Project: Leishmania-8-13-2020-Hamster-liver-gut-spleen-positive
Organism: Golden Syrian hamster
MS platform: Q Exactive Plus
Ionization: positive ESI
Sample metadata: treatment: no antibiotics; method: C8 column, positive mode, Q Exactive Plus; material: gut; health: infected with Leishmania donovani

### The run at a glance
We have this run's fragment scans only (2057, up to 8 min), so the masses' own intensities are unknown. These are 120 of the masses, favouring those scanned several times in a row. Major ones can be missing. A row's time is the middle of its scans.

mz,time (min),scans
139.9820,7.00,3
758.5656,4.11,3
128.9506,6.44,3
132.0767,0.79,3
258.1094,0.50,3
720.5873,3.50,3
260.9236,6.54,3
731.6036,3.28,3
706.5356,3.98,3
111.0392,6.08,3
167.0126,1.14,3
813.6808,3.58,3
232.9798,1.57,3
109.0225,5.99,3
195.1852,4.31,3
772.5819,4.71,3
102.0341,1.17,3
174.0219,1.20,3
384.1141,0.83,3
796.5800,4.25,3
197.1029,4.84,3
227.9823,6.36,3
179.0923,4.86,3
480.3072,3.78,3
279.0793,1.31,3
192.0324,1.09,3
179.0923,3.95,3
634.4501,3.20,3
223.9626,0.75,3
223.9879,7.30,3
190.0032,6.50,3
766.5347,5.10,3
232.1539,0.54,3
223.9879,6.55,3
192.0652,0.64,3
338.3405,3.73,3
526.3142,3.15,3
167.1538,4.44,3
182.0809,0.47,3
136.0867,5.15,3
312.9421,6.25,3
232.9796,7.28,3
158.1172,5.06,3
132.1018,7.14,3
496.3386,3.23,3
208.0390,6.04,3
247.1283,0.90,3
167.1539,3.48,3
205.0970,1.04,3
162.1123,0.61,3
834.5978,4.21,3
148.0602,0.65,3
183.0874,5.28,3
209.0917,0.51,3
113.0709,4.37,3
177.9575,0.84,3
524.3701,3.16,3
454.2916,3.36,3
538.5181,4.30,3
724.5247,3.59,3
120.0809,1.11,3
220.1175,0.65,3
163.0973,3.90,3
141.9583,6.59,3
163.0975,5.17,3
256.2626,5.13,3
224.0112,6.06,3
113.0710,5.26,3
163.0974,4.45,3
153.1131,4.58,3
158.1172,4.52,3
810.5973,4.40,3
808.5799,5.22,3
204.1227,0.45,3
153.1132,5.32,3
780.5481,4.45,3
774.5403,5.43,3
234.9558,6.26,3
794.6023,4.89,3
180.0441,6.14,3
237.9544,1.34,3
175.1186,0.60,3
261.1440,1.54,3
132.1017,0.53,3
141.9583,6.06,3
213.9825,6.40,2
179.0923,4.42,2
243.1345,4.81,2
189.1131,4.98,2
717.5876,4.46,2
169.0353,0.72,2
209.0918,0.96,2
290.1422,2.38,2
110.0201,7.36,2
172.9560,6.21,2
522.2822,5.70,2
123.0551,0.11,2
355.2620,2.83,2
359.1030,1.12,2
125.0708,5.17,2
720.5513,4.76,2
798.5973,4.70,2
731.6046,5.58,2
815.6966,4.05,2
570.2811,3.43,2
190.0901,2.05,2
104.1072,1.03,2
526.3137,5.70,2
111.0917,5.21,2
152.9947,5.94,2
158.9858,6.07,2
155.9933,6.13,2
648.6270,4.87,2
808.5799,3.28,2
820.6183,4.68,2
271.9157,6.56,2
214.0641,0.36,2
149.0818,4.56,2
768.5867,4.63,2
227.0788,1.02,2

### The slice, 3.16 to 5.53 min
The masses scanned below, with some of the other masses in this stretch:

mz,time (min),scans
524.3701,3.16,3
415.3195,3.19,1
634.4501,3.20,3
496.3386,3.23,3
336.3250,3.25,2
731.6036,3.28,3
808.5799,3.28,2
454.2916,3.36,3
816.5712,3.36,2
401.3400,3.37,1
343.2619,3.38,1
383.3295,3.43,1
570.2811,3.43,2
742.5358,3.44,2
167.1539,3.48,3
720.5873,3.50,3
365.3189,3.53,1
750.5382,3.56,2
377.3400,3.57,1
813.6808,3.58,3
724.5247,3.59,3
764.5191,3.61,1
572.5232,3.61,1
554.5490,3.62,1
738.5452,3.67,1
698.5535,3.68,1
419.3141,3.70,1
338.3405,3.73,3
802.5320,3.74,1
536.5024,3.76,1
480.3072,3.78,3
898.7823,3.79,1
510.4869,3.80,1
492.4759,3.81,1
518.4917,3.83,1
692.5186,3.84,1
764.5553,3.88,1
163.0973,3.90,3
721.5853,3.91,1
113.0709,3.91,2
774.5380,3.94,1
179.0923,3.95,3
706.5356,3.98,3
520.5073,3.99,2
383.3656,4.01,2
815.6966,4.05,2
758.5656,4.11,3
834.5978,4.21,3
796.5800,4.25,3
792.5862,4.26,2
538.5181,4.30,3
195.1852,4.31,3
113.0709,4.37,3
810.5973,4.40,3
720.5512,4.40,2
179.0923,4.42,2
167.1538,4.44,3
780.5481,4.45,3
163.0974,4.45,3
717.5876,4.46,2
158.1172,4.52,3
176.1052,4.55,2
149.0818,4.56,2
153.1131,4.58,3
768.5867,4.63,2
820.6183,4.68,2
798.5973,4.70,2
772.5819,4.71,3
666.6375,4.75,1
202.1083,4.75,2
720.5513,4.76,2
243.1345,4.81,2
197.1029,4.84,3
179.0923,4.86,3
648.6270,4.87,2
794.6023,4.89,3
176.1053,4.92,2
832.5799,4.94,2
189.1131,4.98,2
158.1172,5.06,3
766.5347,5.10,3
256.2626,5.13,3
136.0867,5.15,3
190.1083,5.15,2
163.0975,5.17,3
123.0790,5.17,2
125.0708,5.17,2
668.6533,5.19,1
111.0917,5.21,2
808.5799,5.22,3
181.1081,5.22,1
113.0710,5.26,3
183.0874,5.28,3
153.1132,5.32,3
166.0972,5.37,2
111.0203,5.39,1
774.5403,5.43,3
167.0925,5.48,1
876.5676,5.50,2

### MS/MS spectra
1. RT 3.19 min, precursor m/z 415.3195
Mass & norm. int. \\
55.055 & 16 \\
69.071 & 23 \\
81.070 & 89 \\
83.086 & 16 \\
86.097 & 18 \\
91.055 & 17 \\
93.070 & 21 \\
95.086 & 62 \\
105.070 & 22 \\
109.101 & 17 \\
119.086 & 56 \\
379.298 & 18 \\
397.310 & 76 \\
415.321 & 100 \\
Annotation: Fragments with one fitting formula: 119.086 C9H11+, 109.101 C8H13+, 105.070 C8H9+, 95.086 C7H11+, 93.070 C7H9+, 91.055 C7H7+, 86.097 C5H12N+, 83.086 C6H11+, 81.070 C6H9+, 69.071 C5H9+, 55.055 C4H7+. Possible markers: 91.055 (benzyl or tropylium). No formula scored well. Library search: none.

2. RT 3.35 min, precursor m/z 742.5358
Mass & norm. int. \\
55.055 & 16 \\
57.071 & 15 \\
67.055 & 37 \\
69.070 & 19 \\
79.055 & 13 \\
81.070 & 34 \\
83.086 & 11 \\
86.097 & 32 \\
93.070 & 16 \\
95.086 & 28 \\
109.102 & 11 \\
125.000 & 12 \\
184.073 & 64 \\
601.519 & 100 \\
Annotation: Composition C41H77NO8P+; not identified further. (p = 1.00). Class: Glycerophospholipids.
Peak formulas, by exact mass: 55.055 C4H7+; 57.071 C4H9+; 67.055 C5H7+; 69.070 C5H9+; 79.055 C6H7+; 81.070 C6H9+; 83.086 C6H11+; 86.097 C5H12N+; 93.070 C7H9+; 95.086 C7H11+; 109.102 C8H13+; 125.000 C2H6O4P+; 184.073 C5H15NO4P+; 601.519 C39H69O4+ (C2H8NO4P lost)

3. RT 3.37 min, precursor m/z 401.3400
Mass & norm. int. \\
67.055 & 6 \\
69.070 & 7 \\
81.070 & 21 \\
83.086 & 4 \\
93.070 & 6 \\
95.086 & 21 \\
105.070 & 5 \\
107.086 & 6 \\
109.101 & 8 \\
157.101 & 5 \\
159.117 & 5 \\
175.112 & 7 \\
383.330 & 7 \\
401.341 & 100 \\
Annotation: Level 2: 7-Oxocholesterol | C27H44O2 | [M+H]+ | CC(C)CCCC(C)C1CCC2C3C(=O)C=C4CC(O)CCC4(C)C3CCC12C. Class: Steroids and steroid derivatives.
Peak formulas, by exact mass: 67.055 C5H7+; 69.070 C5H9+; 81.070 C6H9+; 83.086 C6H11+; 93.070 C7H9+; 95.086 C7H11+; 105.070 C8H9+; 107.086 C8H11+; 109.101 C8H13+; 157.101 C12H13+; 159.117 C12H15+; 175.112 C12H15O+; 383.330 C27H43O+ (H2O lost); 401.341 precursor

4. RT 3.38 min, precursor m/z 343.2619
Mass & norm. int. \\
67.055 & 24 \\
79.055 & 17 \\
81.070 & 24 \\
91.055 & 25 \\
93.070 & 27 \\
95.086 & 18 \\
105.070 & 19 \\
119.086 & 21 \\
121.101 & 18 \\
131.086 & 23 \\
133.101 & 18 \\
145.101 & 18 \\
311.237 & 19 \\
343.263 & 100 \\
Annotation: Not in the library, but it fragments like FA 22:6 offset by +14.0157 = +CH2. Formula C23H34O2, [M+H]+. Likely change: one more CH2 (methylated form or homolog). Treat the relationship as a lead only.
Peak formulas, by exact mass: 67.055 C5H7+; 79.055 C6H7+; 81.070 C6H9+; 91.055 C7H7+; 93.070 C7H9+; 95.086 C7H11+; 105.070 C8H9+; 119.086 C9H11+; 121.101 C9H13+; 131.086 C10H11+; 133.101 C10H13+; 145.101 C11H13+ (C12H22O2 lost); 311.237 C22H31O+ (CH4O lost); 343.263 precursor

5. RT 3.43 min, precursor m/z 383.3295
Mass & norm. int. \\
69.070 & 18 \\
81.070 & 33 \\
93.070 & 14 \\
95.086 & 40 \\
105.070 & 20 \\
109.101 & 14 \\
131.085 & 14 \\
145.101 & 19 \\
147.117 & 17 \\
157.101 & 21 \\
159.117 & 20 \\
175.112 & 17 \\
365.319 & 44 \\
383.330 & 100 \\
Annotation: Appears at about the same time as scan 3, and the two masses fit one molecule, C27H44O2, as [M+H]+ there and [M+H-H2O]+ here. That would make the ion C27H43O+.
Peak formulas, by exact mass: 69.070 C5H9+; 81.070 C6H9+; 93.070 C7H9+; 95.086 C7H11+; 105.070 C8H9+; 109.101 C8H13+; 131.085 C10H11+; 145.101 C11H13+; 147.117 C11H15+; 157.101 C12H13+; 159.117 C12H15+; 175.112 C12H15O+; 365.319 C27H41+ (H2O lost); 383.330 precursor

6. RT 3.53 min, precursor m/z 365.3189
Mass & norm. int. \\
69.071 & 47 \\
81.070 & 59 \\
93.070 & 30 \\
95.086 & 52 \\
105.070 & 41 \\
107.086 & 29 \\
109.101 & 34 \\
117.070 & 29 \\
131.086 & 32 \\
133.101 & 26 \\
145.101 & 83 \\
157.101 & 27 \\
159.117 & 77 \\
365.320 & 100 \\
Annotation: Composition C27H41+; not identified further. (p = 0.99). Class: Steroids and steroid derivatives. Possibly formed in the source.
Peak formulas, by exact mass: 69.071 C5H9+; 81.070 C6H9+; 93.070 C7H9+; 95.086 C7H11+; 105.070 C8H9+; 107.086 C8H11+; 109.101 C8H13+; 117.070 C9H9+; 131.086 C10H11+; 133.101 C10H13+; 145.101 C11H13+; 157.101 C12H13+; 159.117 C12H15+; 365.320 precursor

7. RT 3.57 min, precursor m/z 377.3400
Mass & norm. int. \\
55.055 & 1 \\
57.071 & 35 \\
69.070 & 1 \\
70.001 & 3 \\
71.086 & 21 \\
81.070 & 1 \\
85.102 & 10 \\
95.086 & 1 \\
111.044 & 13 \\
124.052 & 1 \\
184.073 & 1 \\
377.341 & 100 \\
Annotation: Composition C25H45O2+; not identified further. (p = 1.00).
Peak formulas, by exact mass: 57.071 C4H9+; 71.086 C5H11+; 85.102 C6H13+; 111.044 C6H7O2+; 377.341 precursor

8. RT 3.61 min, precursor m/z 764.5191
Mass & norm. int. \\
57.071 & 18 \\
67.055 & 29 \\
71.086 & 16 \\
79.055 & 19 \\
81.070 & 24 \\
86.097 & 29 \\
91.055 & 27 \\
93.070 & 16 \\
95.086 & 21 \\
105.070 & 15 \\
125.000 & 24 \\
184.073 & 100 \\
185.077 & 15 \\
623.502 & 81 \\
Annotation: Composition C41H76NNaO8P+; not identified further. (p = 0.95). Class: Glycerophospholipids. Another ion of the same compound would help confirm this.
Peak formulas, by exact mass: 57.071 C4H9+; 67.055 C5H7+; 71.086 C5H11+; 79.055 C6H7+; 81.070 C6H9+; 86.097 C5H12N+; 91.055 C7H7+; 93.070 C7H9+; 95.086 C7H11+; 105.070 C8H9+; 623.502 C39H68NaO4+ (C2H8NO4P lost)

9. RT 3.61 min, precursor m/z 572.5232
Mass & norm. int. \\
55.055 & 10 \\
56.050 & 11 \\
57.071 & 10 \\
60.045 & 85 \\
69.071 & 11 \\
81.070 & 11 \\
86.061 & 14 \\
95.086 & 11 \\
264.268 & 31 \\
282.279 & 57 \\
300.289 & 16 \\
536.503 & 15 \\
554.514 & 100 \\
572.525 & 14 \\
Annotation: C34H70NO5+; most likely C34H69NO5 as [M+H]+. No structure assigned. (p = 0.96).
Peak formulas, by exact mass: 55.055 C4H7+; 56.050 C3H6N+; 57.071 C4H9+; 60.045 C2H6NO+; 69.071 C5H9+; 81.070 C6H9+; 86.061 C4H8NO+; 95.086 C7H11+; 264.268 C18H34N+; 282.279 C18H36NO+; 300.289 C18H38NO2+; 536.503 C34H66NO3+ (2 H2O lost); 554.514 C34H68NO4+ (H2O lost); 572.525 precursor

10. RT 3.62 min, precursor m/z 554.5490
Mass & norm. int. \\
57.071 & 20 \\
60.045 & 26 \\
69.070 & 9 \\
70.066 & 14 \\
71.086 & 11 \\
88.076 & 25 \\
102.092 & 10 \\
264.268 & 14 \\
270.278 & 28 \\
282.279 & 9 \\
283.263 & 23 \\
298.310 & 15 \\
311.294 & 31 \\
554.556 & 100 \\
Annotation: Fragments with one fitting formula: 102.092 C5H12NO+, 88.076 C4H10NO+, 71.086 C5H11+, 70.066 C4H8N+, 69.070 C5H9+, 60.045 C2H6NO+, 57.071 C4H9+. Possible markers: 70.066 (proline immonium). No formula scored well. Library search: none.

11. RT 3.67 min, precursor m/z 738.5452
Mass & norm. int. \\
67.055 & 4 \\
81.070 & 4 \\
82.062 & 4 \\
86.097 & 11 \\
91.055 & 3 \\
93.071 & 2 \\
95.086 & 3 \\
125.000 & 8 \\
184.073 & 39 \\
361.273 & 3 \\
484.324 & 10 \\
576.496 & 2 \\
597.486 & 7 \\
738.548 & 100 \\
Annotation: ether phosphatidylcholine; PC O-34:5; C42H76NO7P; [M+H]+.
Peak formulas, by exact mass: 67.055 C5H7+; 81.070 C6H9+; 86.097 C5H12N+; 91.055 C7H7+; 93.071 C7H9+; 95.086 C7H11+; 125.000 C2H6O4P+; 184.073 C5H15NO4P+; 361.273 C23H37O3+; 597.486 C32H70O7P+ (C10H7N lost); 738.548 precursor

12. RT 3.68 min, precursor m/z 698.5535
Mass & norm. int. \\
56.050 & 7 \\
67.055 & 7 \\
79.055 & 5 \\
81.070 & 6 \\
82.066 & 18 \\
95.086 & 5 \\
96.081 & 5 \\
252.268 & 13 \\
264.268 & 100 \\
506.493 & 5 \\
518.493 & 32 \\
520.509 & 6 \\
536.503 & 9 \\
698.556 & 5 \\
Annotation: [M+H]+ of HexCer 18:1;O2/16:1, C40H75NO8 (rule-based lipid annotation). Double-bond positions are not determined.
Peak formulas, by exact mass: 56.050 C3H6N+; 67.055 C5H7+; 79.055 C6H7+; 81.070 C6H9+; 82.066 C5H8N+; 95.086 C7H11+; 96.081 C6H10N+; 252.268 C17H34N+; 264.268 C18H34N+; 506.493 C33H64NO2+ (C7H12O6 lost); 518.493 C34H64NO2+ (C6H12O6 lost); 520.509 C34H66NO2+ (C6H10O6 lost); 536.503 C34H66NO3+ (C6H10O5 lost); 698.556 precursor

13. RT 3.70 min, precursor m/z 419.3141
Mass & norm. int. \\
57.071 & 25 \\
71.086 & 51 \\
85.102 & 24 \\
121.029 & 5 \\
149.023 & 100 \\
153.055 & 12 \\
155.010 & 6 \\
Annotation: [M+H]+ of Diisononyl phthalate (C26H42O4); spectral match. CC(C)CCCCCCOC(=O)c1ccccc1C(=O)OCCCCCCC(C)C Alternative with the same formula: Maxacalcitol (C=C1C(=CC=C2CCCC3(C)C2CCC3C(C)OCCC(C)(C)O)CC(O)CC1O).
Peak formulas, by exact mass: 57.071 C4H9+; 71.086 C5H11+; 85.102 C6H13+; 121.029 C7H5O2+; 149.023 C8H5O3+

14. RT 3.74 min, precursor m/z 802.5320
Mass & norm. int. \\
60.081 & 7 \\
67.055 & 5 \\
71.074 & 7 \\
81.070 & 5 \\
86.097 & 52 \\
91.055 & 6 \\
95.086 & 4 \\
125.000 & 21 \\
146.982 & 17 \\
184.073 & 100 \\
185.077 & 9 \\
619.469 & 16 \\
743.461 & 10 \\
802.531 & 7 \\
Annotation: Best ion formula, uncertain: C44H78NNaO8P+. (p = 0.87). Class: Glycerophospholipids.
Peak formulas, by exact mass: 60.081 C3H10N+; 67.055 C5H7+; 81.070 C6H9+; 86.097 C5H12N+; 91.055 C7H7+; 95.086 C7H11+; 146.982 C2H5NaO4P+; 743.461 C41H69NaO8P+ (C3H9N lost); 802.531 precursor

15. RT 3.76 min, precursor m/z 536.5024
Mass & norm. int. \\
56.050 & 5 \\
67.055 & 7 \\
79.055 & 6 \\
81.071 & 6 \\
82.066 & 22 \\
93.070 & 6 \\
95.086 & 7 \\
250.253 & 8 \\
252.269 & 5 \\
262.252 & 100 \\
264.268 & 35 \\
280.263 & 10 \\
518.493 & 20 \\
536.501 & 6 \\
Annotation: [M+H]+ of Cer 34:2;O2, C34H65NO3 (rule-based lipid annotation).
Peak formulas, by exact mass: 56.050 C3H6N+; 67.055 C5H7+; 79.055 C6H7+; 81.071 C6H9+; 82.066 C5H8N+; 93.070 C7H9+; 95.086 C7H11+; 250.253 C17H32N+; 252.269 C17H34N+; 262.252 C18H32N+; 264.268 C18H34N+; 280.263 C18H34NO+; 518.493 C34H64NO2+ (H2O lost); 536.501 precursor

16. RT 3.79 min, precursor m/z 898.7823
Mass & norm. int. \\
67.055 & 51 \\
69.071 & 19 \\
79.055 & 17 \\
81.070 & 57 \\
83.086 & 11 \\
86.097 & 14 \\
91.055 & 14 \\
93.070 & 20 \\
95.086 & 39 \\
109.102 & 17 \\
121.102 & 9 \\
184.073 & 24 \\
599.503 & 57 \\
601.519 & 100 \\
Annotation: Composition C57H104NO6+; not identified further. (p = 1.00). Class: Glycerolipids.
Peak formulas, by exact mass: 67.055 C5H7+; 69.071 C5H9+; 79.055 C6H7+; 81.070 C6H9+; 83.086 C6H11+; 91.055 C7H7+; 93.070 C7H9+; 95.086 C7H11+; 109.102 C8H13+; 121.102 C9H13+; 599.503 C39H67O4+; 601.519 C39H69O4+

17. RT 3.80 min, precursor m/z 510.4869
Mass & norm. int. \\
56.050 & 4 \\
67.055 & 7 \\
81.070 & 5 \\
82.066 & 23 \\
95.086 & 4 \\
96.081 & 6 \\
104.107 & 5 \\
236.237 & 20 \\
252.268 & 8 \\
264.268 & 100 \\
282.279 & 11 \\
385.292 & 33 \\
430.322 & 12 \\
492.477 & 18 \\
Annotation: Fragments are those of a ceramide. Mass fits Cer 18:1;O2/14:0, C32H63NO3, as [M+H]+.
Peak formulas, by exact mass: 56.050 C3H6N+; 67.055 C5H7+; 81.070 C6H9+; 82.066 C5H8N+; 95.086 C7H11+; 96.081 C6H10N+; 236.237 C16H30N+; 252.268 C17H34N+; 264.268 C18H34N+; 282.279 C18H36NO+; 492.477 C32H62NO2+ (H2O lost)

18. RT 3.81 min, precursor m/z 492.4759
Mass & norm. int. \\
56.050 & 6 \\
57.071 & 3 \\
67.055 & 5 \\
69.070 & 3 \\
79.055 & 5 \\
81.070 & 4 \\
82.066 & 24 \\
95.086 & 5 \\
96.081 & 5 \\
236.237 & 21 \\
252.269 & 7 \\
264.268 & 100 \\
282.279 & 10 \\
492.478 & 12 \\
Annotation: Elutes with scan 17, and together they fit one molecule, C32H63NO3, as [M+H]+ there and [M+H-H2O]+ here. The ion is then C32H62NO2+.
Peak formulas, by exact mass: 56.050 C3H6N+; 67.055 C5H7+; 79.055 C6H7+; 81.070 C6H9+; 82.066 C5H8N+; 95.086 C7H11+; 96.081 C6H10N+; 236.237 C16H30N+; 252.269 C17H34N+; 264.268 C18H34N+; 282.279 C18H36NO+; 492.478 precursor

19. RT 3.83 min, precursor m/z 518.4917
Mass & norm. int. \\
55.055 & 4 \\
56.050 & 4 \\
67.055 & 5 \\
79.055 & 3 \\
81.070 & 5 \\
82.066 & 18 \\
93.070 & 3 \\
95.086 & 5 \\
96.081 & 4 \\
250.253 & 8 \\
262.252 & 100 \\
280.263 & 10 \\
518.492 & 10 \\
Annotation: Elutes with scan 15, and the two masses fit one molecule, C34H65NO3, as [M+H]+ there and [M+H-H2O]+ here. So this ion is probably C34H64NO2+.
Peak formulas, by exact mass: 56.050 C3H6N+; 67.055 C5H7+; 81.070 C6H9+; 82.066 C5H8N+; 95.086 C7H11+; 96.081 C6H10N+; 250.253 C17H32N+; 262.252 C18H32N+; 280.263 C18H34NO+; 518.492 precursor

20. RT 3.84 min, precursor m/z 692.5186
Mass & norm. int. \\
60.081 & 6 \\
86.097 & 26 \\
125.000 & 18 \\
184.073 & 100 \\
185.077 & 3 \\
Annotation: [M+H]+ of PC 29:0, C37H74NO8P (rule-based lipid annotation).
Peak formulas, by exact mass: 60.081 C3H10N+; 86.097 C5H12N+; 125.000 C2H6O4P+; 184.073 C5H15NO4P+

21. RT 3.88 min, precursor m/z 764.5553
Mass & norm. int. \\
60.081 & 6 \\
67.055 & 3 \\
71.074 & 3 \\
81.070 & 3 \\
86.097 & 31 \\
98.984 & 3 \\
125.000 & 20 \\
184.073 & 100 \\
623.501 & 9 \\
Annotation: ether phosphatidylcholine; PC O-36:6; C44H78NO7P; [M+H]+. Sum composition; the individual chains are not resolved.
Peak formulas, by exact mass: 60.081 C3H10N+; 86.097 C5H12N+; 125.000 C2H6O4P+; 184.073 C5H15NO4P+; 623.501 C34H72O7P+ (C10H7N lost)

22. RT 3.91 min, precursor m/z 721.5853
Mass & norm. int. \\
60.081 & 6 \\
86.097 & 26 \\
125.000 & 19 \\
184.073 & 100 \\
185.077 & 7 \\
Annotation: Fragments with one fitting formula: 86.097 C5H12N+, 60.081 C3H10N+. Candidate ion formulas, none certain: C39H82N2O7P+ 0.32. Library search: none.

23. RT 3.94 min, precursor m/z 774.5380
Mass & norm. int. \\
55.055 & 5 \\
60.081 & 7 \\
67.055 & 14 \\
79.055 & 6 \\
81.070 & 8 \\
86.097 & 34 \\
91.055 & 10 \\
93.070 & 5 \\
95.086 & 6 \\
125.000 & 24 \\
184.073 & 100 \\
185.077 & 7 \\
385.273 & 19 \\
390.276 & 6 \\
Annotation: Best ion formula, uncertain: C45H77NO7P+. Another ion of the same compound would help confirm this. (p = 0.58).
Peak formulas, by exact mass: 55.055 C4H7+; 60.081 C3H10N+; 67.055 C5H7+; 79.055 C6H7+; 81.070 C6H9+; 86.097 C5H12N+; 91.055 C7H7+; 93.070 C7H9+; 95.086 C7H11+; 125.000 C2H6O4P+; 184.073 C5H15NO4P+; 390.276 C20H41NO4P+

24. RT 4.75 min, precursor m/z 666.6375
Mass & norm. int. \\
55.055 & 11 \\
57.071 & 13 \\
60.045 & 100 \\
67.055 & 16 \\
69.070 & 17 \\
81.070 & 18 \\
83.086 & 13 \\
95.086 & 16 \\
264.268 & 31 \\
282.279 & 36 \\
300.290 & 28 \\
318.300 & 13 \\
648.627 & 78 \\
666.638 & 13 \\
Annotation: A weak lead: Cer 42:1;O3, C42H83NO4, [M+H]+. (p = 0.54).
Peak formulas, by exact mass: 55.055 C4H7+; 57.071 C4H9+; 60.045 C2H6NO+; 67.055 C5H7+; 69.070 C5H9+; 81.070 C6H9+; 83.086 C6H11+; 95.086 C7H11+; 264.268 C18H34N+; 282.279 C18H36NO+; 300.290 C18H38NO2+; 318.300 C18H40NO3+; 648.627 C42H82NO3+ (H2O lost); 666.638 precursor

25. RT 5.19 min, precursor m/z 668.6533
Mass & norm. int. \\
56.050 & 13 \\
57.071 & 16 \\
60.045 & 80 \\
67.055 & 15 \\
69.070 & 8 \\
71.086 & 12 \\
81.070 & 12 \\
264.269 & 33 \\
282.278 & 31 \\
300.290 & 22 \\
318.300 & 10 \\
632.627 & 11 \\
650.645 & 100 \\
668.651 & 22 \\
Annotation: A weak lead: Cer 42:0;O3, C42H85NO4, [M+H]+. (p = 0.69).
Peak formulas, by exact mass: 56.050 C3H6N+; 57.071 C4H9+; 60.045 C2H6NO+; 67.055 C5H7+; 69.070 C5H9+; 71.086 C5H11+; 81.070 C6H9+; 264.269 C18H34N+; 300.290 C18H38NO2+; 318.300 C18H40NO3+; 650.645 C42H84NO3+ (H2O lost); 668.651 precursor

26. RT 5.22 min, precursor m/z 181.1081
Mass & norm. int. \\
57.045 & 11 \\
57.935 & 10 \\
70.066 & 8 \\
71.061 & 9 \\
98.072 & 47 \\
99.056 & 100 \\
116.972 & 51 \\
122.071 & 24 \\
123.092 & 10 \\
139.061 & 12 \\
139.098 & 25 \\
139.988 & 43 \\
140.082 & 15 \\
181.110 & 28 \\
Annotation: Best ion formula, uncertain: C8H13N4O+. (p = 0.69).
Peak formulas, by exact mass: 57.045 C2H5N2+ (C6H8N2O lost); 70.066 C4H8N+ (C4H5N3O lost); 71.061 C3H7N2+ (C5H6N2O lost); 98.072 C4H8N3+ (C4H5NO lost); 99.056 C4H7N2O+ (C4H6N2 lost); 122.071 C6H8N3+ (C2H5NO lost); 123.092 C7H11N2+ (CH2N2O lost); 139.061 C5H7N4O+ (C3H6 lost); 139.098 C6H11N4+ (C2H2O lost); 140.082 C6H10N3O+ (C2H3N lost); 181.110 precursor

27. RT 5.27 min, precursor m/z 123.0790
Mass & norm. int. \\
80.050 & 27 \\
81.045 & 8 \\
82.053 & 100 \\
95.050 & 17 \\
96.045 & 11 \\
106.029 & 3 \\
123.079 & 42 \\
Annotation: Fragments with one fitting formula: 95.050 C6H7O+, 81.045 C4H5N2+, 80.050 C5H6N+. No formula scored well. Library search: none.

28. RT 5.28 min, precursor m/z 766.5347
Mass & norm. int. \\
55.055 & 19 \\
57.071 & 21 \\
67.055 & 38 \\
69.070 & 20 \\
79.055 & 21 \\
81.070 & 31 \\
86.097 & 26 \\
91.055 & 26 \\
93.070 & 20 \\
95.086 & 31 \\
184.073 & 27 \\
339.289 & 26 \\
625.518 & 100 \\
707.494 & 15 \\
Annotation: Composition C43H77NO8P+; not identified further. (p = 0.99).
Peak formulas, by exact mass: 55.055 C4H7+; 57.071 C4H9+; 67.055 C5H7+; 69.070 C5H9+; 79.055 C6H7+; 81.070 C6H9+; 86.097 C5H12N+; 91.055 C7H7+; 93.070 C7H9+; 95.086 C7H11+; 184.073 C5H15NO4P+; 339.289 C21H39O3+

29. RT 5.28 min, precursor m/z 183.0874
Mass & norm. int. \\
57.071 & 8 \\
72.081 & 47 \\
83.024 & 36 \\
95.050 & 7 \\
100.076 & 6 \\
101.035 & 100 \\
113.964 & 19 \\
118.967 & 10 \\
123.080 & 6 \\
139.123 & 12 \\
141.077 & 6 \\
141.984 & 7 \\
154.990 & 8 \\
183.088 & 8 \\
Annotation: Candidate ion formulas, none certain: C7H11N4O2+ 0.81. The first would be C7H10N4O2 as [M+H]+. Under C7H11N4O2+: assigned ions: 141.077 C5H9N4O+, 101.035 C3H5N2O2+, 100.076 C5H10NO+, 83.024 C3H3N2O+, 72.081 C4H10N+, 57.071 C4H9+. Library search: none.

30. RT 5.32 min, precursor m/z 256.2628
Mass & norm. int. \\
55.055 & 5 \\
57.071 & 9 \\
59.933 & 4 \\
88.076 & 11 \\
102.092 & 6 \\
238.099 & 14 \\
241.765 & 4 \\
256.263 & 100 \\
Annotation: [M+H]+ of C16H33NO; a weak lead is Palmitamide, CCCCCCCCCCCCCCCC(N)=O or something close to it. (p = 0.69).
Peak formulas, by exact mass: 55.055 C4H7+; 57.071 C4H9+ (C12H25NO lost); 88.076 C4H10NO+ (C12H24 lost); 102.092 C5H12NO+ (C11H22 lost); 256.263 precursor

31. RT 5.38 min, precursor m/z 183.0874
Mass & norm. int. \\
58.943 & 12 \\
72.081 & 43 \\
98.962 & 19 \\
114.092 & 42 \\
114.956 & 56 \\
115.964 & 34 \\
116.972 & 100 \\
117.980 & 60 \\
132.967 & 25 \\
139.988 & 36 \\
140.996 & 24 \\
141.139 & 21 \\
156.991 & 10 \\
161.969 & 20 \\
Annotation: Fragments with one fitting formula: 114.092 C6H12NO+, 72.081 C4H10N+. No formula scored well. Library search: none.

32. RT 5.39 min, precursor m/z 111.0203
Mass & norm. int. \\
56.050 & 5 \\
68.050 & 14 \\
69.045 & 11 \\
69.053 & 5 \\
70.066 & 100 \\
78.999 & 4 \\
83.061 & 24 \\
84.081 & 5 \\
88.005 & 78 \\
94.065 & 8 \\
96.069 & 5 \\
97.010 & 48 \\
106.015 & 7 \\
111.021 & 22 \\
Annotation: No formula scored well. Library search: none.

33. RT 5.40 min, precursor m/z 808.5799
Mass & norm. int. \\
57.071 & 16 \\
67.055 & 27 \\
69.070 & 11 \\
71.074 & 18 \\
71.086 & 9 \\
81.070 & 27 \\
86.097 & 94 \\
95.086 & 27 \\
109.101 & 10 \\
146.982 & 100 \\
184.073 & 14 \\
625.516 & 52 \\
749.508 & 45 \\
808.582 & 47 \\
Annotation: Best ion formula, uncertain: C44H84NNaO8P+. (p = 0.81).
Peak formulas, by exact mass: 57.071 C4H9+; 67.055 C5H7+; 69.070 C5H9+; 71.086 C5H11+; 81.070 C6H9+; 86.097 C5H12N+; 95.086 C7H11+; 109.101 C8H13+; 146.982 C2H5NaO4P+; 749.508 C41H75NaO8P+ (C3H9N lost); 808.582 precursor

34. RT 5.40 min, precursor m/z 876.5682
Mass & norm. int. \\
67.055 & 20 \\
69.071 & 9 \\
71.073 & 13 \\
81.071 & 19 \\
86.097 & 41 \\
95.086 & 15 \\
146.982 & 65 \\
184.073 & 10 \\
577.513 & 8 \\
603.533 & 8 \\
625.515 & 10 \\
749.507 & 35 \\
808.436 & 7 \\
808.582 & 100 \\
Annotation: Fragments with one fitting formula: 95.086 C7H11+, 86.097 C5H12N+, 81.071 C6H9+, 69.071 C5H9+, 67.055 C5H7+. No formula scored well. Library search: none.

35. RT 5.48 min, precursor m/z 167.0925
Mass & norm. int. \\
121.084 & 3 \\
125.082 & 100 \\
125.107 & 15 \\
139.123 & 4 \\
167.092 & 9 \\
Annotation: C7H11N4O+; most likely C7H10N4O as [M+H]+. No structure assigned. (p = 0.70).
Peak formulas, by exact mass: 125.082 C5H9N4+ (C2H2O lost); 167.092 precursor
Chance of each structure for C7H10N4O [M+H]+: CC(=O)Nc1nc(C)nc(C)n1 (in silico) 0.07; CC(=O)Nc1nnc(C)c(C)n1 (in silico) 0.05; not listed 0.88

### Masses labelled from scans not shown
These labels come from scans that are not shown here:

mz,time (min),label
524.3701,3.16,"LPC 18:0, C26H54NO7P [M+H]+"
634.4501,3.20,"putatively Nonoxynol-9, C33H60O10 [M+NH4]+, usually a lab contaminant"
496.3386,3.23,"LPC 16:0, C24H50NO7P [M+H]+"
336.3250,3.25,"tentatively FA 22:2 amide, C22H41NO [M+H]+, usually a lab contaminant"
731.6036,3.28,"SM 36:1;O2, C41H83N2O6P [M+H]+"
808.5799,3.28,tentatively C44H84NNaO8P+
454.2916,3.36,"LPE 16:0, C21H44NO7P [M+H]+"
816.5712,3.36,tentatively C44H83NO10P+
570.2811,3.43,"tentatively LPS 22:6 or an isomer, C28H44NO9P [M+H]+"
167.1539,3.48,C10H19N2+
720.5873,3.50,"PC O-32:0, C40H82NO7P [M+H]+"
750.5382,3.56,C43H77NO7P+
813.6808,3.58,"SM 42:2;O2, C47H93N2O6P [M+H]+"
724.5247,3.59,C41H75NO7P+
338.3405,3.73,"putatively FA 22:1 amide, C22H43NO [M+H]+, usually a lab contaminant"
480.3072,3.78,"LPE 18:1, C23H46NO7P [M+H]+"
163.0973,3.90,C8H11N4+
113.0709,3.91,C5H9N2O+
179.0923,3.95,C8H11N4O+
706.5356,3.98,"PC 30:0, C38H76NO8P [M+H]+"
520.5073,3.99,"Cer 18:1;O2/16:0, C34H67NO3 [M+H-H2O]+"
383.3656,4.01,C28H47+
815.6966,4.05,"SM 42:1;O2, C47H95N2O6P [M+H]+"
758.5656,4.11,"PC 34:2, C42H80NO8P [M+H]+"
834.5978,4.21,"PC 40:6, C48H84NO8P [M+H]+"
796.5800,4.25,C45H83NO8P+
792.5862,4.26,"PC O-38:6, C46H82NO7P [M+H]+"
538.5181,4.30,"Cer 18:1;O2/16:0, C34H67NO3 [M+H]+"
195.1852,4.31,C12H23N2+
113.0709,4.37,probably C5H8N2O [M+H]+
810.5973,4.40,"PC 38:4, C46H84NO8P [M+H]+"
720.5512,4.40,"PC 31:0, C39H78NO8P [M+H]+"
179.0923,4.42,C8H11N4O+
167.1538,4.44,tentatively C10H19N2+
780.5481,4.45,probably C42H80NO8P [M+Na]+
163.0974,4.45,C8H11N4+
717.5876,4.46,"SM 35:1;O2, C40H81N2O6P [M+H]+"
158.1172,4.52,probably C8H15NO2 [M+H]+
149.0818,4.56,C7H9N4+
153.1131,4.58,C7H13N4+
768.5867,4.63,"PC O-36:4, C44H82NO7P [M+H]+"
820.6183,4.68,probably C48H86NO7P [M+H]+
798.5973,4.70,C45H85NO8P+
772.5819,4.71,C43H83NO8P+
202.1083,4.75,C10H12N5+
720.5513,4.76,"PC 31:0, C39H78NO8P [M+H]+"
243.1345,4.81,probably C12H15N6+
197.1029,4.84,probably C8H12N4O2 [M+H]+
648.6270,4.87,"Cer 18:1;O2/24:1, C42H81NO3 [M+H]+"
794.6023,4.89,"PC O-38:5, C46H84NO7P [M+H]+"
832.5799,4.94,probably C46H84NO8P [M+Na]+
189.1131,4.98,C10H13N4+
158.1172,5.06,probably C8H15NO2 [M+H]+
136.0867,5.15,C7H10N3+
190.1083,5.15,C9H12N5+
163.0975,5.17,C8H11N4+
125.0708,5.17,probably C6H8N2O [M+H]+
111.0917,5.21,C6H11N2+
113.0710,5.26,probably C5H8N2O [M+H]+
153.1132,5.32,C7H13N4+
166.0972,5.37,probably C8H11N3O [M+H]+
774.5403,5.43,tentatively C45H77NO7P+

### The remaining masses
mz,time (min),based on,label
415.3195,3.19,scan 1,no label
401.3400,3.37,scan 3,"putatively 7-Oxocholesterol, C27H44O2 [M+H]+"
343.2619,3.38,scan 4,probably C23H34O2 [M+H]+
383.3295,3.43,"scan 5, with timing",probably [M+H-H2O]+ of the molecule that gives 401.3400 (putatively 7-Oxocholesterol)
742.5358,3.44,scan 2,C41H77NO8P+
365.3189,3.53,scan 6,C27H41+
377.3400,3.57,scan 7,C25H45O2+
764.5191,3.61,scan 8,probably C41H76NNaO8P+
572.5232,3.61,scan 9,probably C34H69NO5 [M+H]+
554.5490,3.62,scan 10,no label
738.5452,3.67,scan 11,"PC O-34:5, C42H76NO7P [M+H]+"
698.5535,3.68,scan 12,"HexCer 18:1;O2/16:1, C40H75NO8 [M+H]+"
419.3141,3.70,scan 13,"putatively Diisononyl phthalate or an isomer, C26H42O4 [M+H]+, usually a lab contaminant"
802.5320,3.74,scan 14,tentatively C44H78NNaO8P+
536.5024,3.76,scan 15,"Cer 34:2;O2, C34H65NO3 [M+H]+"
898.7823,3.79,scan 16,C57H104NO6+
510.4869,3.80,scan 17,"Cer 18:1;O2/14:0, C32H63NO3 [M+H]+"
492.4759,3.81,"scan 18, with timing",probably [M+H-H2O]+ of the molecule that gives 510.4869 (Cer 18:1;O2/14:0)
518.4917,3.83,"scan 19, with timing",probably [M+H-H2O]+ of the molecule that gives 536.5024 (Cer 34:2;O2)
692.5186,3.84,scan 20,"PC 29:0, C37H74NO8P [M+H]+"
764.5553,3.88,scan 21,"PC O-36:6, C44H78NO7P [M+H]+"
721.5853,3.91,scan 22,no label
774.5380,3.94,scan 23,tentatively C45H77NO7P+
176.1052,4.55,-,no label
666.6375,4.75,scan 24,"tentatively Cer 42:1;O3, C42H83NO4 [M+H]+"
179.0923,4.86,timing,probably [M+H-H2O]+ of the molecule that gives 197.1029 (C8H12N4O2)
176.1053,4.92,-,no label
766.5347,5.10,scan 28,C43H77NO8P+
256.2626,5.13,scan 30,"tentatively Palmitamide or an isomer, C16H33NO [M+H]+, usually a lab contaminant"
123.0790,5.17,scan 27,no label
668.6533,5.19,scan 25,"tentatively Cer 42:0;O3, C42H85NO4 [M+H]+"
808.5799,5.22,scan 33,tentatively C44H84NNaO8P+
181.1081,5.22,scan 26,tentatively C8H13N4O+
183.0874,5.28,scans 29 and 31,no label
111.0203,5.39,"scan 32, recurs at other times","no label (perhaps background, or a peak's tail)"
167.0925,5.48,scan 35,probably C7H10N4O [M+H]+
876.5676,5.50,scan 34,no label

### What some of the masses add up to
- At 3.37 min, 2 masses probably come from one molecule, putatively 7-Oxocholesterol (C27H44O2): 401.3400 [M+H]+ and 383.3295 [M+H-H2O]+.
- At 3.76 min, 2 masses probably come from one molecule, Cer 34:2;O2 (C34H65NO3): 536.5024 [M+H]+ and 518.4917 [M+H-H2O]+.
- At 3.80 min, 2 masses probably come from one molecule, Cer 18:1;O2/14:0 (C32H63NO3): 510.4869 [M+H]+ and 492.4759 [M+H-H2O]+.
- At 4.84 min, 2 masses probably come from one molecule, C8H12N4O2: 197.1029 [M+H]+ and 179.0923 [M+H-H2O]+.